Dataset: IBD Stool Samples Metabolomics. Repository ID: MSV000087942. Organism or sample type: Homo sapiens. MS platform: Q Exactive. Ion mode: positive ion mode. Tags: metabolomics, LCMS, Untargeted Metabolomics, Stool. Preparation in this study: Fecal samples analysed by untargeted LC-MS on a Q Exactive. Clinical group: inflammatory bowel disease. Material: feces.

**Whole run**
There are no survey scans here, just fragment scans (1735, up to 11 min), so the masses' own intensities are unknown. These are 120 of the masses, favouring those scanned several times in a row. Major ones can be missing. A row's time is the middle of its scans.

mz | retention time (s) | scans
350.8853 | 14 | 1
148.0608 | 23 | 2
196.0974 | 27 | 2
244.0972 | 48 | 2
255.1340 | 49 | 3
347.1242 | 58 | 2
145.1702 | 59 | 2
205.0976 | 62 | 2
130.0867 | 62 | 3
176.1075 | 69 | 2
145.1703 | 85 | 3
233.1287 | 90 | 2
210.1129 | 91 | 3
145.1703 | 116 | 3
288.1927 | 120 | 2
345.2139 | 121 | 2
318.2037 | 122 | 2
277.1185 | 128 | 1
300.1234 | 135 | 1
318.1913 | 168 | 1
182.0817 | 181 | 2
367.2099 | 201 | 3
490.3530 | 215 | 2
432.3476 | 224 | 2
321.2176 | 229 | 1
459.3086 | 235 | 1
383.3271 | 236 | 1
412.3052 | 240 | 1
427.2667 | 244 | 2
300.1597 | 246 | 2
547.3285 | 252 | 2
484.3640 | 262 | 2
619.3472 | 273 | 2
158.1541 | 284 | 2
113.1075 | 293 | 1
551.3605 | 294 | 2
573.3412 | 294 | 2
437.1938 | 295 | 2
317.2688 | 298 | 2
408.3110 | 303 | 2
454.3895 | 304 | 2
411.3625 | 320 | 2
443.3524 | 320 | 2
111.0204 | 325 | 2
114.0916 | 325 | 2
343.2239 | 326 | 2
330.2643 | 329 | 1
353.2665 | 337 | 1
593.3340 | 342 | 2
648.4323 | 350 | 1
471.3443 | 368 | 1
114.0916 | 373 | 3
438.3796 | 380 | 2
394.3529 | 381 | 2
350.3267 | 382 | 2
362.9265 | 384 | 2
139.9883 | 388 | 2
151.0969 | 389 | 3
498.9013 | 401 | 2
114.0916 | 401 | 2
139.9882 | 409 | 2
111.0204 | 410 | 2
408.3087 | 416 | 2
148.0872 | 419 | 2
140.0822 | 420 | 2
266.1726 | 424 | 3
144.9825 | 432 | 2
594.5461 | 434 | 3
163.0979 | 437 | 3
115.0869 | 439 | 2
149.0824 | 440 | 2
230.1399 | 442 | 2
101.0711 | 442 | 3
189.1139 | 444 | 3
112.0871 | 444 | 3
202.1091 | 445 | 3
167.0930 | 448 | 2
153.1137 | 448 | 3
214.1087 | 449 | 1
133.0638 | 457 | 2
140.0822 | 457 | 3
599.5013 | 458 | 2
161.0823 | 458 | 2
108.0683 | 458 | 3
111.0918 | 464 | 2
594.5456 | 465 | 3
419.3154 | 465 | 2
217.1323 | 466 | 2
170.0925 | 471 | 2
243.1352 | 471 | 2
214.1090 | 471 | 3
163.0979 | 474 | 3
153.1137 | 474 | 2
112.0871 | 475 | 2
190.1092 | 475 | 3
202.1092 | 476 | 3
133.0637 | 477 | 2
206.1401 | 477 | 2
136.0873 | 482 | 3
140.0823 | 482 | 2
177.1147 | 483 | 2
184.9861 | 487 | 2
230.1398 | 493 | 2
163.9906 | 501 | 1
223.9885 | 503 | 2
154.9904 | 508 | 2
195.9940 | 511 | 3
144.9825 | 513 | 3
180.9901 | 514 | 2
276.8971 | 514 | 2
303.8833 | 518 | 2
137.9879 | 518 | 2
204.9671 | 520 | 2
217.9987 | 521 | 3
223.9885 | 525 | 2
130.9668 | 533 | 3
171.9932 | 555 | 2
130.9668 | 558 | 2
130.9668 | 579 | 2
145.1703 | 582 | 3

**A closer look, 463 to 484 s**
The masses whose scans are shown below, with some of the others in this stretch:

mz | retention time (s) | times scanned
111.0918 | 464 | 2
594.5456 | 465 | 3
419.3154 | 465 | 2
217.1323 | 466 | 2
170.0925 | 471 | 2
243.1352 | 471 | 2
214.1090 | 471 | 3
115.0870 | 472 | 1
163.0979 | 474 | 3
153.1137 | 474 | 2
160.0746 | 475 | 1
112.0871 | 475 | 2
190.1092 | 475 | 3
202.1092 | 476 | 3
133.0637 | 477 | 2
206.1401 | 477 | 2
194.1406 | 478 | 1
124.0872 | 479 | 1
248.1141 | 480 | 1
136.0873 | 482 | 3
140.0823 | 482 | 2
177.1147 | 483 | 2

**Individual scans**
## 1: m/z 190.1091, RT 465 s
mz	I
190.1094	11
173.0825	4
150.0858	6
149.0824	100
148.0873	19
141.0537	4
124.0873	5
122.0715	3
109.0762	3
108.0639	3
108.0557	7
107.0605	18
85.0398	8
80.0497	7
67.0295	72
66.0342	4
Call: The ion is C9H12N5+.
Annotated peaks:
m/z 190.1094 C9H12N5+ (precursor)
m/z 149.0824 C7H9N4+ (loss of C2H3N)
m/z 148.0873 C8H10N3+ (loss of CH2N2)
m/z 124.0873 C6H10N3+ (loss of C3H2N2)
m/z 108.0557 C5H6N3+ (loss of C4H6N2)
m/z 107.0605 C6H7N2+ (loss of C3H5N3)
m/z 80.0497 C5H6N+
m/z 67.0295 C3H3N2+
m/z 66.0342 C4H4N+

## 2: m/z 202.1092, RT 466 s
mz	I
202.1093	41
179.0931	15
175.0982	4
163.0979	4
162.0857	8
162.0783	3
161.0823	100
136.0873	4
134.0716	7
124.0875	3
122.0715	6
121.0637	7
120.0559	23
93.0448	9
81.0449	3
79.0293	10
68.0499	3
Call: The ion is C10H12N5+.
Annotated peaks:
m/z 202.1093 C10H12N5+ (precursor)
m/z 175.0982 C9H11N4+ (loss of HCN)
m/z 163.0979 C8H11N4+ (loss of C2HN)
m/z 161.0823 C8H9N4+ (loss of C2H3N)
m/z 134.0716 C7H8N3+ (loss of C3H4N2)
m/z 122.0715 C6H8N3+ (loss of C4H4N2)
m/z 120.0559 C6H6N3+ (loss of C4H6N2)
m/z 93.0448 C5H5N2+
m/z 79.0293 C4H3N2+

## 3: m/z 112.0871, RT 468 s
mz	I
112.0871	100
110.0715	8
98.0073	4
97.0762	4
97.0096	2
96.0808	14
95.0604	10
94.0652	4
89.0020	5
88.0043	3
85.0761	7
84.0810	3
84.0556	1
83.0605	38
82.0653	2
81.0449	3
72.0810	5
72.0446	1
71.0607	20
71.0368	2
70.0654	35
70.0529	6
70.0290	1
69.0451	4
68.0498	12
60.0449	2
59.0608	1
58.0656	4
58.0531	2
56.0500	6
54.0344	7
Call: The ion is C5H10N3+.
Annotated peaks:
m/z 112.0871 C5H10N3+ (precursor)
m/z 95.0604 C5H7N2+ (loss of NH3)
m/z 85.0761 C4H9N2+ (loss of HCN)
m/z 83.0605 C4H7N2+ (loss of CH3N)
m/z 81.0449 C4H5N2+ (loss of CH5N)
m/z 72.0810 C4H10N+ (loss of CN2)
m/z 71.0607 C3H7N2+ (loss of C2H3N)
m/z 70.0654 C4H8N+ (loss of CH2N2)
m/z 69.0451 C3H5N2+ (loss of C2H5N)
m/z 68.0498 C4H6N+ (loss of CH4N2)
m/z 58.0656 C3H8N+ (loss of C2H2N2)
m/z 56.0500 C3H6N+ (loss of C2H4N2)
m/z 54.0344 C3H4N+ (loss of C2H6N2)

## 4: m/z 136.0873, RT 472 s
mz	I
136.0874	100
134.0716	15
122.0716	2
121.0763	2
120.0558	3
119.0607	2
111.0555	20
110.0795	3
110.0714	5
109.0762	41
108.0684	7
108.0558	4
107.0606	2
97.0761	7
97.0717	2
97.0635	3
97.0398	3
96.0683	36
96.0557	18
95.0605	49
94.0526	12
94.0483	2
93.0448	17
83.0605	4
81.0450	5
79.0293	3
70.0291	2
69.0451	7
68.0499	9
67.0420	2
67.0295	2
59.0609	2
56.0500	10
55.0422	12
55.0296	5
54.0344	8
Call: The ion is C7H10N3+.
Annotated peaks:
m/z 136.0874 C7H10N3+ (precursor)
m/z 120.0558 C6H6N3+ (loss of CH4)
m/z 119.0607 C7H7N2+ (loss of NH3)
m/z 110.0714 C5H8N3+ (loss of C2H2)
m/z 109.0762 C6H9N2+ (loss of HCN)
m/z 108.0684 C6H8N2+•
m/z 108.0558 C5H6N3+ (loss of C2H4)
m/z 107.0606 C6H7N2+ (loss of CH3N)
m/z 97.0761 C5H9N2+ (loss of C2HN)
m/z 96.0557 C4H6N3+ (loss of C3H4)
m/z 95.0605 C5H7N2+ (loss of C2H3N)
m/z 94.0526 C5H6N2+•
m/z 93.0448 C5H5N2+ (loss of C2H5N)
m/z 83.0605 C4H7N2+ (loss of C3H3N)
m/z 81.0450 C4H5N2+ (loss of C3H5N)
m/z 79.0293 C4H3N2+ (loss of C3H7N)
m/z 69.0451 C3H5N2+ (loss of C4H5N)
m/z 68.0499 C4H6N+ (loss of C3H4N2)
m/z 67.0295 C3H3N2+ (loss of C4H7N)
m/z 59.0609 C2H7N2+ (loss of C5H3N)
m/z 56.0500 C3H6N+ (loss of C4H4N2)
m/z 55.0296 C2H3N2+ (loss of C5H7N)
m/z 54.0344 C3H4N+ (loss of C4H6N2)

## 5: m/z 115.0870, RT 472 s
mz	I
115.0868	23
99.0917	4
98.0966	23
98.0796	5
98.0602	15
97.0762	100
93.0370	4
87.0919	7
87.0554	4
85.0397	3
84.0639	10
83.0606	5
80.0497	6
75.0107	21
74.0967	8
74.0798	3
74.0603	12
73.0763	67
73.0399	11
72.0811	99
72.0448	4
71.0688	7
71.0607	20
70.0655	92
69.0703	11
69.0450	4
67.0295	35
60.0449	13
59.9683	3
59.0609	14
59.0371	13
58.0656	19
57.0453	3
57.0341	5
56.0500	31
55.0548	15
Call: C5H11N2O+; most likely C5H10N2O as [M+H]+. No structure assigned.
Annotated peaks:
m/z 115.0868 C5H11N2O+ (precursor)
m/z 98.0602 C5H8NO+ (loss of NH3)
m/z 97.0762 C5H9N2+ (loss of H2O)
m/z 87.0919 C4H11N2+ (loss of CO)
m/z 87.0554 C3H7N2O+ (loss of C2H4)
m/z 83.0606 C4H7N2+ (loss of CH4O)
m/z 80.0497 C5H6N+ (loss of H2O + NH3)
m/z 74.0603 C3H8NO+ (loss of C2H3N)
m/z 73.0763 C3H9N2+ (loss of C2H2O)
m/z 73.0399 C2H5N2O+ (loss of C3H6)
m/z 72.0811 C4H10N+ (loss of HNCO)
m/z 72.0448 C3H6NO+ (loss of C2H5N)
m/z 71.0607 C3H7N2+ (loss of C2H4O)
m/z 70.0655 C4H8N+ (loss of CH3NO)
m/z 67.0295 C3H3N2+
m/z 60.0449 C2H6NO+ (loss of C3H5N)
m/z 59.0609 C2H7N2+ (loss of C3H4O)
m/z 58.0656 C3H8N+ (loss of C2H3NO)
m/z 57.0341 C3H5O+ (loss of C2H6N2)
m/z 56.0500 C3H6N+ (loss of C2H5NO)
m/z 55.0548 C4H7+ (loss of CH4N2O)

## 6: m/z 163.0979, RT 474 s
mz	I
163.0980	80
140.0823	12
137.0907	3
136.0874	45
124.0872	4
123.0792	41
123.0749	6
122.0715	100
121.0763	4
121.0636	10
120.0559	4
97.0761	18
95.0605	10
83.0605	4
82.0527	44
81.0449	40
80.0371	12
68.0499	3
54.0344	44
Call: The ion is C8H11N4+.
Annotated peaks:
m/z 163.0980 C8H11N4+ (precursor)
m/z 136.0874 C7H10N3+ (loss of HCN)
m/z 124.0872 C6H10N3+ (loss of C2HN)
m/z 123.0792 C6H9N3+•
m/z 122.0715 C6H8N3+ (loss of C2H3N)
m/z 121.0763 C7H9N2+ (loss of CH2N2)
m/z 120.0559 C6H6N3+ (loss of C2H5N)
m/z 97.0761 C5H9N2+ (loss of C3H2N2)
m/z 95.0605 C5H7N2+ (loss of C3H4N2)
m/z 83.0605 C4H7N2+ (loss of C4H4N2)
m/z 81.0449 C4H5N2+ (loss of C4H6N2)
m/z 80.0371 C4H4N2+•
m/z 54.0344 C3H4N+

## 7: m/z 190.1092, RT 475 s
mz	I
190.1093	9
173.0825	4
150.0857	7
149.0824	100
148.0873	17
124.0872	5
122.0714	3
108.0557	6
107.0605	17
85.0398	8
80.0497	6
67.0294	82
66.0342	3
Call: The ion is C9H12N5+.
Annotated peaks:
m/z 190.1093 C9H12N5+ (precursor)
m/z 149.0824 C7H9N4+ (loss of C2H3N)
m/z 148.0873 C8H10N3+ (loss of CH2N2)
m/z 124.0872 C6H10N3+ (loss of C3H2N2)
m/z 108.0557 C5H6N3+ (loss of C4H6N2)
m/z 107.0605 C6H7N2+ (loss of C3H5N3)
m/z 80.0497 C5H6N+
m/z 67.0294 C3H3N2+

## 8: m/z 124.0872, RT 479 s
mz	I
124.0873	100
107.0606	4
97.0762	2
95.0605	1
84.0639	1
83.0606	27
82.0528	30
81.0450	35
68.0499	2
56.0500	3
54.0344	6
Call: The ion is C6H10N3+.
Annotated peaks:
m/z 124.0873 C6H10N3+ (precursor)
m/z 107.0606 C6H7N2+ (loss of NH3)
m/z 97.0762 C5H9N2+ (loss of HCN)
m/z 95.0605 C5H7N2+ (loss of CH3N)
m/z 83.0606 C4H7N2+ (loss of C2H3N)
m/z 81.0450 C4H5N2+ (loss of C2H5N)
m/z 68.0499 C4H6N+ (loss of C2H4N2)
m/z 56.0500 C3H6N+ (loss of C3H4N2)
m/z 54.0344 C3H4N+ (loss of C3H6N2)

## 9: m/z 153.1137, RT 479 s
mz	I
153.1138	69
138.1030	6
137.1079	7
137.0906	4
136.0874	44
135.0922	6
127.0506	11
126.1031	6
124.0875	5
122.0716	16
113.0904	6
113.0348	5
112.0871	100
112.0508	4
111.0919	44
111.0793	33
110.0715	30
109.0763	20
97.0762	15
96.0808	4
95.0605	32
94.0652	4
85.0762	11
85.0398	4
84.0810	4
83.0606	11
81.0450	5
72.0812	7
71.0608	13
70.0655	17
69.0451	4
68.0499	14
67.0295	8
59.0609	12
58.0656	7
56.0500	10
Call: The ion is C7H13N4+.
Annotated peaks:
m/z 153.1138 C7H13N4+ (precursor)
m/z 136.0874 C7H10N3+ (loss of NH3)
m/z 126.1031 C6H12N3+ (loss of HCN)
m/z 124.0875 C6H10N3+ (loss of CH3N)
m/z 122.0716 C6H8N3+ (loss of CH5N)
m/z 112.0871 C5H10N3+ (loss of C2H3N)
m/z 111.0919 C6H11N2+ (loss of CH2N2)
m/z 110.0715 C5H8N3+ (loss of C2H5N)
m/z 109.0763 C6H9N2+ (loss of CH4N2)
m/z 97.0762 C5H9N2+ (loss of C2H4N2)
m/z 96.0808 C6H10N+ (loss of CH3N3)
m/z 95.0605 C5H7N2+ (loss of C2H6N2)
m/z 94.0652 C6H8N+ (loss of CH5N3)
m/z 85.0762 C4H9N2+ (loss of C3H4N2)
m/z 84.0810 C5H10N+ (loss of C2H3N3)
m/z 83.0606 C4H7N2+ (loss of C3H6N2)
m/z 81.0450 C4H5N2+ (loss of C3H8N2)
m/z 72.0812 C4H10N+ (loss of C3H3N3)
m/z 71.0608 C3H7N2+ (loss of C4H6N2)
m/z 70.0655 C4H8N+ (loss of C3H5N3)
m/z 68.0499 C4H6N+ (loss of C3H7N3)
m/z 67.0295 C3H3N2+ (loss of C4H10N2)
m/z 59.0609 C2H7N2+ (loss of C5H6N2)
m/z 58.0656 C3H8N+ (loss of C4H5N3)
m/z 56.0500 C3H6N+ (loss of C4H7N3)

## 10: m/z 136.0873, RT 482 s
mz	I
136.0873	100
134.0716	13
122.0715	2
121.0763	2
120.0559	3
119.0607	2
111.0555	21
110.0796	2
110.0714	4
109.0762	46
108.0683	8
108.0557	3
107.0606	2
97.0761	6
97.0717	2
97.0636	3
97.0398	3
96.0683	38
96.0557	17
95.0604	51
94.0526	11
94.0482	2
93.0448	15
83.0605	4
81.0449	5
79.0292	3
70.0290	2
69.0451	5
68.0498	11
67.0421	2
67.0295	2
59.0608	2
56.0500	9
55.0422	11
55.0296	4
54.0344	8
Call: The ion is C7H10N3+.
Annotated peaks:
m/z 136.0873 C7H10N3+ (precursor)
m/z 120.0559 C6H6N3+ (loss of CH4)
m/z 119.0607 C7H7N2+ (loss of NH3)
m/z 110.0714 C5H8N3+ (loss of C2H2)
m/z 109.0762 C6H9N2+ (loss of HCN)
m/z 108.0683 C6H8N2+•
m/z 108.0557 C5H6N3+ (loss of C2H4)
m/z 107.0606 C6H7N2+ (loss of CH3N)
m/z 97.0761 C5H9N2+ (loss of C2HN)
m/z 96.0557 C4H6N3+ (loss of C3H4)
m/z 95.0604 C5H7N2+ (loss of C2H3N)
m/z 94.0526 C5H6N2+•
m/z 93.0448 C5H5N2+ (loss of C2H5N)
m/z 83.0605 C4H7N2+ (loss of C3H3N)
m/z 81.0449 C4H5N2+ (loss of C3H5N)
m/z 79.0292 C4H3N2+ (loss of C3H7N)
m/z 69.0451 C3H5N2+ (loss of C4H5N)
m/z 68.0498 C4H6N+ (loss of C3H4N2)
m/z 67.0295 C3H3N2+ (loss of C4H7N)
m/z 59.0608 C2H7N2+ (loss of C5H3N)
m/z 56.0500 C3H6N+ (loss of C4H4N2)
m/z 55.0296 C2H3N2+ (loss of C5H7N)
m/z 54.0344 C3H4N+ (loss of C4H6N2)

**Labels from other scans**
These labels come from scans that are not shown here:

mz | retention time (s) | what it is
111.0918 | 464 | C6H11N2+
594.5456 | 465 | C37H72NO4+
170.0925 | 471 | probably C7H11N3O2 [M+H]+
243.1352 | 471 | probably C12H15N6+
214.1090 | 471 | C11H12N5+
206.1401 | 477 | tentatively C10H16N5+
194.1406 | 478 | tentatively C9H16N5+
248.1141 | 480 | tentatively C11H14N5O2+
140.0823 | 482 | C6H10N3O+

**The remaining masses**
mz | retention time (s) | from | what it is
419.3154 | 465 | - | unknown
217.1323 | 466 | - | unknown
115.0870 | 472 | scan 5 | probably C5H10N2O [M+H]+
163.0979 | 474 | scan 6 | C8H11N4+
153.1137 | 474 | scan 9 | C7H13N4+
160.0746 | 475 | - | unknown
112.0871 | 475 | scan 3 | C5H10N3+
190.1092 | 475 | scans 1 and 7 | C9H12N5+
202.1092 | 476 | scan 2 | C10H12N5+
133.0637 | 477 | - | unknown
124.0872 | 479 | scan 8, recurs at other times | C6H10N3+ (perhaps background, or a peak's tail)
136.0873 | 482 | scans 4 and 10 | C7H10N3+
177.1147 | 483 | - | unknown